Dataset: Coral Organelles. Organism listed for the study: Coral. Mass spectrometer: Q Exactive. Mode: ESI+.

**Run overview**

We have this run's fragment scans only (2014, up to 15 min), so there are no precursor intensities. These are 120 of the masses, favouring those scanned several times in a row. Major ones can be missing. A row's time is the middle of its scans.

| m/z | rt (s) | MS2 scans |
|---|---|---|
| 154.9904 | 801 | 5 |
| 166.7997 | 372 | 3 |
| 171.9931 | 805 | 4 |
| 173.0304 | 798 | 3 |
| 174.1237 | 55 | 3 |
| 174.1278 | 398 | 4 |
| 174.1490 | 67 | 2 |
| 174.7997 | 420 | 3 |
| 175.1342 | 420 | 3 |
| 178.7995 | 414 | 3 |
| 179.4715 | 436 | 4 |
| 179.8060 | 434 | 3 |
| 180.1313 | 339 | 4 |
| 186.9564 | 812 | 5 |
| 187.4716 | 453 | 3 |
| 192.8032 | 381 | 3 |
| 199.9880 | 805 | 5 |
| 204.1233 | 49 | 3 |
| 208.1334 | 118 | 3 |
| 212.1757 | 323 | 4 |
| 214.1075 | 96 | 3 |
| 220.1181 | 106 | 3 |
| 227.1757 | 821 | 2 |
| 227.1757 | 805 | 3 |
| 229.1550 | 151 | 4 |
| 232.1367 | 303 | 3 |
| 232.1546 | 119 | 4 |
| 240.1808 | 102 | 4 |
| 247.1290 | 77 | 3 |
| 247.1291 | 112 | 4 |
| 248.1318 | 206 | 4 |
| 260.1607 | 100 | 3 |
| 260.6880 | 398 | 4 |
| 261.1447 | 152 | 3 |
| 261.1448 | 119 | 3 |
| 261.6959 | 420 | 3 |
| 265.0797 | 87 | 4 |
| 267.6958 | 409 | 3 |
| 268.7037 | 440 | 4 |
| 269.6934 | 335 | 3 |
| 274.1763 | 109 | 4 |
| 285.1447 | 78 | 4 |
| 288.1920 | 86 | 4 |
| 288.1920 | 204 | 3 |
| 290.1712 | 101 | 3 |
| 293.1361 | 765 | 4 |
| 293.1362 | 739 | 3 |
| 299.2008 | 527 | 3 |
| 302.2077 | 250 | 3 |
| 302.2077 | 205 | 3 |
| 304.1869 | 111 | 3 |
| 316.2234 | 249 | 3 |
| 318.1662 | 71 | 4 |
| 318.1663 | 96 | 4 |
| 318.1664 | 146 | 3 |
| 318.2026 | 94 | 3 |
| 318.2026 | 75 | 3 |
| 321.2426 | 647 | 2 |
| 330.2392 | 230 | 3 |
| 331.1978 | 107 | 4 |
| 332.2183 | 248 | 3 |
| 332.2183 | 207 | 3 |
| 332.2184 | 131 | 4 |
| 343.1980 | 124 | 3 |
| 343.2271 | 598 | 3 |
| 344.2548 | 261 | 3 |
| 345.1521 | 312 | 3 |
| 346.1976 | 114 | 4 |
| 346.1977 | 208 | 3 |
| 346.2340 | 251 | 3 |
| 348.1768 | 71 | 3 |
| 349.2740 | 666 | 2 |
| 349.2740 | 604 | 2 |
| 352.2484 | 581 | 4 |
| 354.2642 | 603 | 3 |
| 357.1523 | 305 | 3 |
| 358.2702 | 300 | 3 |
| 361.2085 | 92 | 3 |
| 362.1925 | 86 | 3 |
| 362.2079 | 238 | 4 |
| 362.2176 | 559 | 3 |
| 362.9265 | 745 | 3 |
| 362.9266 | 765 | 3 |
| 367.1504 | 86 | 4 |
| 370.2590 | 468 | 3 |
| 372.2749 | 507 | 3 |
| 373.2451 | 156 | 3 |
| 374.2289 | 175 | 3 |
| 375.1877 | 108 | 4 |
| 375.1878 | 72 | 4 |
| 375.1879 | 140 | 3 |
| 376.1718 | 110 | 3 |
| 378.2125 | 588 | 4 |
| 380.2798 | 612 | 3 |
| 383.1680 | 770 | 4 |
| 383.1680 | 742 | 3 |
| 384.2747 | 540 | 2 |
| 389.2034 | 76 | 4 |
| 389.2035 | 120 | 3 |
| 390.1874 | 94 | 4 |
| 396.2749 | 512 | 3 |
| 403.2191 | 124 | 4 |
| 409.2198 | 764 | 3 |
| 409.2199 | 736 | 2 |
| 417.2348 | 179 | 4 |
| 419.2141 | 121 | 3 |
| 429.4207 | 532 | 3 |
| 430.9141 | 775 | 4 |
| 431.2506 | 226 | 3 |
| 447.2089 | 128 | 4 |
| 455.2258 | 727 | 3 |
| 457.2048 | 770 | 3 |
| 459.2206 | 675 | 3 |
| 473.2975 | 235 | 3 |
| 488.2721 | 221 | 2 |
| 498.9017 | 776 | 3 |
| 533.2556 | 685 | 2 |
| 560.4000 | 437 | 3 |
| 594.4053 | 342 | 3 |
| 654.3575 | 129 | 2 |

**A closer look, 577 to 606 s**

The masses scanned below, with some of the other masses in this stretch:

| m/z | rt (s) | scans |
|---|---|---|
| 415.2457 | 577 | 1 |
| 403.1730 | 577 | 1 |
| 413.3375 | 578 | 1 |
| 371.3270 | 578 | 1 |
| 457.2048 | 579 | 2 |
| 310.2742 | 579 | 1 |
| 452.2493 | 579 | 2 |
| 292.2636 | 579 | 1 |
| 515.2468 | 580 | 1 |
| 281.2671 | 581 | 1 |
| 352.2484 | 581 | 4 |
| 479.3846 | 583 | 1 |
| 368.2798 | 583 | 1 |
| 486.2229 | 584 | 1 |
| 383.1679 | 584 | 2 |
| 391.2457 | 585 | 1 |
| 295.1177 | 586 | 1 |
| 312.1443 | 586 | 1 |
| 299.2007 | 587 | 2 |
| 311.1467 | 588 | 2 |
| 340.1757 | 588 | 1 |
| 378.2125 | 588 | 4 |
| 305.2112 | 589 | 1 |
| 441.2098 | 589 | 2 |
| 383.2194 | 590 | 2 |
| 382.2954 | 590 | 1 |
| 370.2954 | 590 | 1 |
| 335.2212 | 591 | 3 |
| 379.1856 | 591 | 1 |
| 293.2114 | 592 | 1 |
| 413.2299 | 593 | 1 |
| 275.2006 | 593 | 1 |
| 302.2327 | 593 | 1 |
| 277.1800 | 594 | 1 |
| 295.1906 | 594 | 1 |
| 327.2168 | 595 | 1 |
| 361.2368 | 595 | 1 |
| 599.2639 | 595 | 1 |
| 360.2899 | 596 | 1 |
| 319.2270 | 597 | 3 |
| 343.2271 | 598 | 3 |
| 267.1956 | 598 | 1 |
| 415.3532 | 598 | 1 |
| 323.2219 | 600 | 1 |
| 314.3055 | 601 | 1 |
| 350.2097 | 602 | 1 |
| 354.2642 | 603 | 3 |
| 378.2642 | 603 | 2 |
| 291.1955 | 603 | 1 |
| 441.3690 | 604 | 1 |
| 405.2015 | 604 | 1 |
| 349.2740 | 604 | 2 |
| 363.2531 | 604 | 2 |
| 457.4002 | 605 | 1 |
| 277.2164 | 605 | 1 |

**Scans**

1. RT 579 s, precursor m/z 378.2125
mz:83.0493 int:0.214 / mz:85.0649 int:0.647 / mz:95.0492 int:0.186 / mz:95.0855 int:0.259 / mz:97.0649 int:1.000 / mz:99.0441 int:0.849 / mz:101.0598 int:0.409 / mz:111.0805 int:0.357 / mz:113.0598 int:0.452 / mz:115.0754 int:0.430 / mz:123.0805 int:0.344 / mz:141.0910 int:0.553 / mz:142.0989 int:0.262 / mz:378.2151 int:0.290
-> The ion is C17H32NO8+. A better scan would help confirm this.

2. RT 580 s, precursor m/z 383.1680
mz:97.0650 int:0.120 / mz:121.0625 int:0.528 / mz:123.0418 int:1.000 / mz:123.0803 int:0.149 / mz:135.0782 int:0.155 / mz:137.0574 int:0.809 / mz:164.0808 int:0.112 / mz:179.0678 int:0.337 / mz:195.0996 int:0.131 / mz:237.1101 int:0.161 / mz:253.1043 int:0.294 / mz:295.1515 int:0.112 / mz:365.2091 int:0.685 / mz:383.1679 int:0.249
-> C17H28NaO8+; most likely C17H28O8 as [M+Na]+. No structure assigned.

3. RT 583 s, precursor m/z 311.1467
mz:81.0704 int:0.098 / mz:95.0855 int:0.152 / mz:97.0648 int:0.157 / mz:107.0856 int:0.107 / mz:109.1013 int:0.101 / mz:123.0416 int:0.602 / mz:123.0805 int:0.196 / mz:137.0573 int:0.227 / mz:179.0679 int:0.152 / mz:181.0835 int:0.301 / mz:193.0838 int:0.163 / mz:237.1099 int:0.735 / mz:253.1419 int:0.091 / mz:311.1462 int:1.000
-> C14H24NaO6+; most likely C14H24O6 as [M+Na]+. No structure assigned.

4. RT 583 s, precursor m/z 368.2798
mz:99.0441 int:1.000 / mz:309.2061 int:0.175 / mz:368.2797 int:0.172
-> The ion is C21H38NO4+.

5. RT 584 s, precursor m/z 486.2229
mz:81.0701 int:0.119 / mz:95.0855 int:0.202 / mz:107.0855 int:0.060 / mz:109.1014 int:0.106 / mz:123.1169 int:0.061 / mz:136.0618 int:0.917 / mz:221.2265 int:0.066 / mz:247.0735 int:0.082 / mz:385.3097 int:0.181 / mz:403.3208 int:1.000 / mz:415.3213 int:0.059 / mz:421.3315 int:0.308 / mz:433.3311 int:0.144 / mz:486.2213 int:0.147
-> Low-mass fragments fit 136.0618 C5H6N5+, 123.1169 C9H15+, 109.1014 C8H13+, 95.0855 C7H11+, 81.0701 C6H9+. Possible markers: 136.0618 (protonated adenine).

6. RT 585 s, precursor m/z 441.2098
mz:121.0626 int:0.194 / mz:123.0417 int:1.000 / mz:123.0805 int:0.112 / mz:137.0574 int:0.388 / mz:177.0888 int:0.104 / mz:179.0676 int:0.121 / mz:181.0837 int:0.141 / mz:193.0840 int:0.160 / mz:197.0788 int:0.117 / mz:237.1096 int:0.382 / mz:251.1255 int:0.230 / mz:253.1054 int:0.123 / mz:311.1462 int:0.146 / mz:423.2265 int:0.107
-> C20H34NaO9+; most likely C20H34O9 as [M+Na]+. No structure assigned.

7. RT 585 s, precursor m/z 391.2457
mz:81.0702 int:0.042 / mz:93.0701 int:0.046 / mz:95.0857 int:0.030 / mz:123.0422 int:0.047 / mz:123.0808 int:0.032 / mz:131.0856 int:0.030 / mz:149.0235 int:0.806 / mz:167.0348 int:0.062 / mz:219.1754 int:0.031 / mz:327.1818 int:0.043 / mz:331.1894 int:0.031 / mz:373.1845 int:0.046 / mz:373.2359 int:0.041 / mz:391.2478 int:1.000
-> Ion formula probably C21H36NaO5+.

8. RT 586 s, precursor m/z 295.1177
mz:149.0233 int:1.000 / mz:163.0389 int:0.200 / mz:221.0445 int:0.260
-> C15H19O6+; most likely C15H18O6 as [M+H]+. No structure assigned. Likely class: Benzene and substituted derivatives.

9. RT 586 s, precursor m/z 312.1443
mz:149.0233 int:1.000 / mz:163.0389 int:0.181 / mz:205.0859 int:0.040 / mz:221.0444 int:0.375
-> Comes out with scan 8, and the two masses fit one molecule, C15H18O6, as [M+H]+ there and [M+NH4]+ here. The ion is then C15H22NO6+.

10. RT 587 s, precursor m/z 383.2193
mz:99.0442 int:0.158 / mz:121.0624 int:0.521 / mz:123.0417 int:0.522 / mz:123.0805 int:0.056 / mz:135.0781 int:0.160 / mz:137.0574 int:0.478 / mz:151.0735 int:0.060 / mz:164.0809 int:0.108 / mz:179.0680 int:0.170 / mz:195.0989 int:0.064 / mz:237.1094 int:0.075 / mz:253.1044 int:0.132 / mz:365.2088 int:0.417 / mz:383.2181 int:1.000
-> C22H32NaO4+; most likely C22H32O4 as [M+Na]+. No structure assigned.

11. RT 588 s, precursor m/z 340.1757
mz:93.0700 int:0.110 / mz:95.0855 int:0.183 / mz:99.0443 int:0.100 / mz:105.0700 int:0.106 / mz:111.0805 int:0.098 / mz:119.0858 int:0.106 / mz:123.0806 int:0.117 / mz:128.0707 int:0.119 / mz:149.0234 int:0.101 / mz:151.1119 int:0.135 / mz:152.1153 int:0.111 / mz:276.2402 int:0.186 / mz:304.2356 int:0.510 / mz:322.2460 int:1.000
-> Ion formula probably C17H26NO6+. The call may need more than this one scan. Some main peaks are unassigned, so the spectrum may be mixed.

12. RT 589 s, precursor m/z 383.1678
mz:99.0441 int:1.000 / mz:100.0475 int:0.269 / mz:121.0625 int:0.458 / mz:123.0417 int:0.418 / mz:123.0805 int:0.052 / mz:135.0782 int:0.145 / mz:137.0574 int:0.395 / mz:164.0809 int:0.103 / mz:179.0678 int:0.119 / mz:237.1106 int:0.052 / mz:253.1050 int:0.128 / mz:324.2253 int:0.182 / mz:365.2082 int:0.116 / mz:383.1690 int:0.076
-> The ion is C17H28NaO8+. Another ion of the same compound would help confirm this.

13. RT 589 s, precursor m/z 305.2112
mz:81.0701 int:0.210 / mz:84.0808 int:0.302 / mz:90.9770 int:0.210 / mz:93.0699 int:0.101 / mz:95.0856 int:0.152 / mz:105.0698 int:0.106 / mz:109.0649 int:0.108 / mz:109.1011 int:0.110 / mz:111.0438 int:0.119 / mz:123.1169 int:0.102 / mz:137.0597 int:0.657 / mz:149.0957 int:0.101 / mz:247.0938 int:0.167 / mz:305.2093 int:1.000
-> Low-mass fragments fit 111.0438 C6H7O2+, 109.1011 C8H13+, 95.0856 C7H11+, 84.0808 C5H10N+, 81.0701 C6H9+. Possible markers: 84.0808 (lysine or pipecolate immonium).

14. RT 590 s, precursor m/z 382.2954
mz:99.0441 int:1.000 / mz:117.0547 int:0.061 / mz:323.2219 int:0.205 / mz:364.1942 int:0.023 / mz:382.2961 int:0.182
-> The ion is C22H40NO4+.

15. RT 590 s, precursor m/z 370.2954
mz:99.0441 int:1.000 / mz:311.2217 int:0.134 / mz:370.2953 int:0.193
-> The ion is C21H40NO4+.

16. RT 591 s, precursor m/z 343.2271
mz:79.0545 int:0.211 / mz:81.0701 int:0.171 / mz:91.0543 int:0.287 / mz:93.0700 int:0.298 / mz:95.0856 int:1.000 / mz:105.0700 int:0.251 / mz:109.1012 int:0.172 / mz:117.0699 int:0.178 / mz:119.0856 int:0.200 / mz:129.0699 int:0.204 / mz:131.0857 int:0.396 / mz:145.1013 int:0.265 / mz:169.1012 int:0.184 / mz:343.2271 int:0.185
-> C22H31O3+; most likely C22H30O3 as [M+H]+. No structure assigned.
Ranked candidates: Iloprost, CC#CCC(C)C(O)C=CC1C(O)CC2CC(=CCCCC(=O)O)CC21 as [M+H-H2O]+, p=11% | CC12CCC3C(CC(O)C45CC4CCC35C)C1CCC21C=CC(=O)O1 as [M+H]+, p=4% | CCC=CCC1OC1=CC=CCC=CCC=CCC=CCCC(=O)O as [M+H]+, p=3% | something else, p=82%

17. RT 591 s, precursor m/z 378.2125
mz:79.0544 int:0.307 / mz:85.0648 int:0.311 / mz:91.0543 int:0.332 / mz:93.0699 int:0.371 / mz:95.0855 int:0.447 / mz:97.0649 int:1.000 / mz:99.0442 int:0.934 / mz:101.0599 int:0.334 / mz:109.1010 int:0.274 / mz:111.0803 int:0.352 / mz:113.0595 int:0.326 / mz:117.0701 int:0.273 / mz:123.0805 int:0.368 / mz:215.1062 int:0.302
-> Appears at about the same time as scan 2, and together they fit one molecule, C17H28O8, as [M+Na]+ there and [M+NH4]+ here. The ion is then C17H32NO8+.

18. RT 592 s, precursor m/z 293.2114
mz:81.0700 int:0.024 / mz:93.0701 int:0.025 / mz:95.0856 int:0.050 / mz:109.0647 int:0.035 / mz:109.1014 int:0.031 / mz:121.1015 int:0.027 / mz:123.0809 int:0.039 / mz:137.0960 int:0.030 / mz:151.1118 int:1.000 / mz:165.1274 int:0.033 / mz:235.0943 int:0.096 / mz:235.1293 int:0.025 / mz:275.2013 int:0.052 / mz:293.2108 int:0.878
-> The ion is C18H29O3+.

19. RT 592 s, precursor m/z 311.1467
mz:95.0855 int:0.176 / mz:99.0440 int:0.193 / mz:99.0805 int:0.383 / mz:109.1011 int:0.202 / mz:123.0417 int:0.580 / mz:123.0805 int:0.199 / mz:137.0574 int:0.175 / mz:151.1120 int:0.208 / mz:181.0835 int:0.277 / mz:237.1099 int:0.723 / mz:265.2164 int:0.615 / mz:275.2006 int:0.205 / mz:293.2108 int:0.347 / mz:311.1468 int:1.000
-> Ion formula probably C14H24NaO6+.

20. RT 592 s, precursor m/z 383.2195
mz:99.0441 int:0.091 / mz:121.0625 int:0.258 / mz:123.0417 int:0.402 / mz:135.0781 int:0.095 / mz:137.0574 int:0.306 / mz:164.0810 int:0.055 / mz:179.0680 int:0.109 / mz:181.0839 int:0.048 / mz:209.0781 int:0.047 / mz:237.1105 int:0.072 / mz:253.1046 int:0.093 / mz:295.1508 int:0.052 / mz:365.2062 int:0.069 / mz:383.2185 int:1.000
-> C22H32NaO4+; most likely C22H32O4 as [M+Na]+. No structure assigned.

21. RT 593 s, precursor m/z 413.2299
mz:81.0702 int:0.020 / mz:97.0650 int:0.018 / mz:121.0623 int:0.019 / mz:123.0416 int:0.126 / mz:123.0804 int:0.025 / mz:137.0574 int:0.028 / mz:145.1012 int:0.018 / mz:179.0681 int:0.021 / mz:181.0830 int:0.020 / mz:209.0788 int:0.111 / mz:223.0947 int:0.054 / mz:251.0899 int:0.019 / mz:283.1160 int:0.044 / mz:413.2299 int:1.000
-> C23H34NaO5+; most likely C23H34O5 as [M+Na]+. No structure assigned.

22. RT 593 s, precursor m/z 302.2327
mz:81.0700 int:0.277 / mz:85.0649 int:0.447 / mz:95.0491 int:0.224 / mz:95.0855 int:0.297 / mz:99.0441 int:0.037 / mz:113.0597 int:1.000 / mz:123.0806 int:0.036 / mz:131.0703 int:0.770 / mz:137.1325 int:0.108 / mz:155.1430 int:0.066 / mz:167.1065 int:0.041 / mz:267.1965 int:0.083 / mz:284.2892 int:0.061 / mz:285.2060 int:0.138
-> The ion is C16H32NO4+.

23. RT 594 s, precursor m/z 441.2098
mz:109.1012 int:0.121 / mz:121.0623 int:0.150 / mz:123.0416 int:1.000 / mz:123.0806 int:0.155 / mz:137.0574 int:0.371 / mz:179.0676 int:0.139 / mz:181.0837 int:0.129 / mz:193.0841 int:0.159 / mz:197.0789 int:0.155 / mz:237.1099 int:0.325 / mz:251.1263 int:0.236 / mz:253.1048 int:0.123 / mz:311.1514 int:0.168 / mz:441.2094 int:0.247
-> C20H34NaO9+; most likely C20H34O9 as [M+Na]+. No structure assigned.

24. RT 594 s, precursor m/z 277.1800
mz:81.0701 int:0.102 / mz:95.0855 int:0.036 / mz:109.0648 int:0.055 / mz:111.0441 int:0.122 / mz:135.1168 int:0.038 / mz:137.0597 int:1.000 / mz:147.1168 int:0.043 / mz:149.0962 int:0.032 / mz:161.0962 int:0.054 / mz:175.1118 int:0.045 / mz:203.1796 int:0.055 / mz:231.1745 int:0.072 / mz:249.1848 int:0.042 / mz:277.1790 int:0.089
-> The ion is C17H25O3+.

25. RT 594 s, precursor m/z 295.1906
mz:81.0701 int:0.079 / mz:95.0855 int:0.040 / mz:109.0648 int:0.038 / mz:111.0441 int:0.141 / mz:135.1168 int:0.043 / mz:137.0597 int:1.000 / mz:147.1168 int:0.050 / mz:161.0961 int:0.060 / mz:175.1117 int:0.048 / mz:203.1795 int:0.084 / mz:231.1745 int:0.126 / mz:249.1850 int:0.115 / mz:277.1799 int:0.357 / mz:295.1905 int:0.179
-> The ion is C17H27O4+.

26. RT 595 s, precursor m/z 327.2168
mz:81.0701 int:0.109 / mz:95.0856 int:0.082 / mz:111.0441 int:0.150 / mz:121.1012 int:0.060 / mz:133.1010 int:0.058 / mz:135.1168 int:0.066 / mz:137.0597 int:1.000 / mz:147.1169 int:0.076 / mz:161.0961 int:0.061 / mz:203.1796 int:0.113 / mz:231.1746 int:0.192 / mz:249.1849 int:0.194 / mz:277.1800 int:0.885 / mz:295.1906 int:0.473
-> The ion is C18H31O5+.

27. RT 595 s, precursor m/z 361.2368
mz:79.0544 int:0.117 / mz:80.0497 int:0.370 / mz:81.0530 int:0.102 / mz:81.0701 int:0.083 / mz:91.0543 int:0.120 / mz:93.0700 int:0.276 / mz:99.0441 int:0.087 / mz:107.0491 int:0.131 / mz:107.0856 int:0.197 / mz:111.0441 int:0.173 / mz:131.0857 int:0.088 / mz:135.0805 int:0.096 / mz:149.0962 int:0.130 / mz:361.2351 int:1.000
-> Low-mass fragments fit 111.0441 C6H7O2+, 107.0856 C8H11+, 107.0491 C7H7O+, 93.0700 C7H9+, 80.0497 C5H6N+.

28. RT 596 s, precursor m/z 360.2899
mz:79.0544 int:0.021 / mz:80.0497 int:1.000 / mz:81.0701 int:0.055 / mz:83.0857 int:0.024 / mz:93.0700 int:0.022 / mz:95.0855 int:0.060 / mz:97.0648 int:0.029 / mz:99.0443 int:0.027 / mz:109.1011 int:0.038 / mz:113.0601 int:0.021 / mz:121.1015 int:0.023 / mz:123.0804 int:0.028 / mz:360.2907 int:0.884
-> C23H38NO2+; most likely C23H38NO2 as [M]+. No structure assigned.

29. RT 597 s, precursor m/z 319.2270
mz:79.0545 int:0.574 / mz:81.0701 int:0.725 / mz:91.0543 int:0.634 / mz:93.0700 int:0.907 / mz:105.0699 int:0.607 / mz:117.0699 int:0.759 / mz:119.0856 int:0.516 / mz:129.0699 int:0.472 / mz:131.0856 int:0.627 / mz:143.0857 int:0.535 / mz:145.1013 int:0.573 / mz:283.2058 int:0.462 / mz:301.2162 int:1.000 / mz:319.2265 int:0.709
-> The ion is C20H31O3+.

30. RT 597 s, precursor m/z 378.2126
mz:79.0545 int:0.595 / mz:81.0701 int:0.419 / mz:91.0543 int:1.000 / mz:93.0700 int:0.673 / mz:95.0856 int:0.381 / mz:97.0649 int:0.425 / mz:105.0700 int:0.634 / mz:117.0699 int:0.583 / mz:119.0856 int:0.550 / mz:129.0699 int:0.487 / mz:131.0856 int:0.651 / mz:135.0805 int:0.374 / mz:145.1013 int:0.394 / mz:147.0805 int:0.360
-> This mass peaks at the same time as that of scan 2, and the two masses fit one molecule, C17H28O8, as [M+Na]+ there and [M+NH4]+ here. That would make the ion C17H32NO8+.

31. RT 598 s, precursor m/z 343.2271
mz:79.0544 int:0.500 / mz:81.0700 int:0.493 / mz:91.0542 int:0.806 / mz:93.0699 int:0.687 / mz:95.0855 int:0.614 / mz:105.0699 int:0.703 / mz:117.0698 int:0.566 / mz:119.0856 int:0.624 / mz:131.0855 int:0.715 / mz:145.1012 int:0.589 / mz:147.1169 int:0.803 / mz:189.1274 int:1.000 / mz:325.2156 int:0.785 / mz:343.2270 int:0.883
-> The ion is C22H31O3+.

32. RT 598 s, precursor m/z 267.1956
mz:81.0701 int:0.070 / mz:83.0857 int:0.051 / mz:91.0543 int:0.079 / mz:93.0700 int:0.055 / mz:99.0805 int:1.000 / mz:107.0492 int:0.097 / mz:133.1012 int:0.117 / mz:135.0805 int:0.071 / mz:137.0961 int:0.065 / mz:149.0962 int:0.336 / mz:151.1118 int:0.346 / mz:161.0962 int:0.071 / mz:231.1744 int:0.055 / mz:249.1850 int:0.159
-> The ion is C16H27O3+.

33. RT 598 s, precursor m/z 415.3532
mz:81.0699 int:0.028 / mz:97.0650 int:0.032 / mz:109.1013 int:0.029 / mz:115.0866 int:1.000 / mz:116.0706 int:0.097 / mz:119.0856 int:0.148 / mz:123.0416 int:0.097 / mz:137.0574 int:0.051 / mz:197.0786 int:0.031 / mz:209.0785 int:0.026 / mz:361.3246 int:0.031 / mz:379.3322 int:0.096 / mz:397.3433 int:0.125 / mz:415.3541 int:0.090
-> C23H47N2O4+; most likely C23H46N2O4 as [M+H]+. No structure assigned. Likely class: Carboxylic acids and derivatives.
Ranked candidates for C23H46N2O4 [M+H]+: 3-hydroxyoctadecanoyl ornithine, CCCCCCCCCCCCCCCC(O)CC(=O)NC(CCCN)C(=O)O, p=12% | something else, p=88%

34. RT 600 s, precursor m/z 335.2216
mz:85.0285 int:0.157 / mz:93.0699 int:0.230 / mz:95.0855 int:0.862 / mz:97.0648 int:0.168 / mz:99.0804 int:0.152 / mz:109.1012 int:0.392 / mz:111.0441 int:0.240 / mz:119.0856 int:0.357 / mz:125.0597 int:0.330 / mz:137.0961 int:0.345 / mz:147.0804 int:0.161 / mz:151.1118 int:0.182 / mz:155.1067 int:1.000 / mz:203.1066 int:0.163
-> The ion is C20H31O4+.

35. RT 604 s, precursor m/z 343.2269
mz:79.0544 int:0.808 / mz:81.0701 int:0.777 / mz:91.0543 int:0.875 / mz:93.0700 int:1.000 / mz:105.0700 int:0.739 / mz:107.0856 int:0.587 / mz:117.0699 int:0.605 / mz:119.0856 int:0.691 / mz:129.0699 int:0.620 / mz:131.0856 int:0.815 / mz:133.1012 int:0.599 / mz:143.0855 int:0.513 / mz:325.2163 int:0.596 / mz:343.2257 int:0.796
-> The ion is C22H31O3+.

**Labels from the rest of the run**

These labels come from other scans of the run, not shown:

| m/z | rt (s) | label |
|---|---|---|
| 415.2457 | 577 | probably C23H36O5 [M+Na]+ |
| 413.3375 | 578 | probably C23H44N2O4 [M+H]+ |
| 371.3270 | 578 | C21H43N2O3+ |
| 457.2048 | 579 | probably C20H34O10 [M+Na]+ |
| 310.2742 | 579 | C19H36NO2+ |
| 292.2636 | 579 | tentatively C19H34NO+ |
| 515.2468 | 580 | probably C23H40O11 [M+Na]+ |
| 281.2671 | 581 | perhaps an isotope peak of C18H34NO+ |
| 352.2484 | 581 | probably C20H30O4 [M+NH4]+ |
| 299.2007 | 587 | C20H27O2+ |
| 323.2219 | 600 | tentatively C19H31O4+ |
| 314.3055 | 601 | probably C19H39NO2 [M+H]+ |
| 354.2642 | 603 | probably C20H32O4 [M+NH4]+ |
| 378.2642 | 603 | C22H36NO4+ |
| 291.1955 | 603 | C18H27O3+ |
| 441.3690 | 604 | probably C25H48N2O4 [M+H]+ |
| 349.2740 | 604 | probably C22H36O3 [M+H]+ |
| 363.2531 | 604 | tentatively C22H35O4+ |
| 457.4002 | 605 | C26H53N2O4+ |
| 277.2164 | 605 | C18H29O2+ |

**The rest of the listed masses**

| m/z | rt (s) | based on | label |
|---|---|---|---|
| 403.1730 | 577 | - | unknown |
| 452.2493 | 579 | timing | probably [M+NH4]+ of the molecule that gives 457.2048 (C20H34O10) |
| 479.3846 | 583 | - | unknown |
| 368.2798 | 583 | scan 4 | C21H38NO4+ |
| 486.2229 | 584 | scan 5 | unknown |
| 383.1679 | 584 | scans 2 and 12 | probably C17H28O8 [M+Na]+ |
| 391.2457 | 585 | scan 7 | tentatively C21H36NaO5+ |
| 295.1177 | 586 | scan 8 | probably C15H18O6 [M+H]+ |
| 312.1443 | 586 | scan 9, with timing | probably [M+NH4]+ of the molecule that gives 295.1177 (C15H18O6) |
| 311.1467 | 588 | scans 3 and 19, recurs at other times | probably C14H24O6 [M+Na]+ (perhaps background, or a peak's tail) |
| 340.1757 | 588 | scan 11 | tentatively C17H26NO6+ (the spectrum may be mixed) |
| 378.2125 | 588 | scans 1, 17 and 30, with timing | probably [M+NH4]+ of the molecule that gives 383.1679 (C17H28O8) |
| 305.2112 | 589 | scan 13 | unknown |
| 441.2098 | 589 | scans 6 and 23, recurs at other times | probably C20H34O9 [M+Na]+ (perhaps background, or a peak's tail) |
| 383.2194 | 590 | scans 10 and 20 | probably C22H32O4 [M+Na]+ |
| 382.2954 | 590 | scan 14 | C22H40NO4+ |
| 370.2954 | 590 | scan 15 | C21H40NO4+ |
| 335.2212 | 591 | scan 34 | C20H31O4+ |
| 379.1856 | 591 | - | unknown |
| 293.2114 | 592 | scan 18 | C18H29O3+ |
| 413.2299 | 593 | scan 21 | probably C23H34O5 [M+Na]+ |
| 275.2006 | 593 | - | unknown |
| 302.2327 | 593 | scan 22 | C16H32NO4+ |
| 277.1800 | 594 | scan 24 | C17H25O3+ |
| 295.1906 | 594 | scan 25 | C17H27O4+ |
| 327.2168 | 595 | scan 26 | C18H31O5+ |
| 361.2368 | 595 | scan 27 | unknown |
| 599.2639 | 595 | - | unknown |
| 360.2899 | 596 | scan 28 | probably C23H38NO2 [M]+ |
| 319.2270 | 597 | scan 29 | C20H31O3+ |
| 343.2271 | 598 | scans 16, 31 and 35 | probably C22H30O3 [M+H]+ |
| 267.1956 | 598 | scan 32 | C16H27O3+ |
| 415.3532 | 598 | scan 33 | probably C23H46N2O4 [M+H]+ |
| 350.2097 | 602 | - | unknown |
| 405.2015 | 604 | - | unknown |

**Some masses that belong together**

- At 579 s, 2 masses probably come from one molecule, C20H34O10: 457.2048 [M+Na]+ and 452.2493 [M+NH4]+.
- At 584 s, 2 masses probably come from one molecule, C17H28O8: 383.1679 [M+Na]+ and 378.2125 [M+NH4]+.
- At 586 s, 2 masses probably come from one molecule, C15H18O6: 295.1177 [M+H]+ and 312.1443 [M+NH4]+.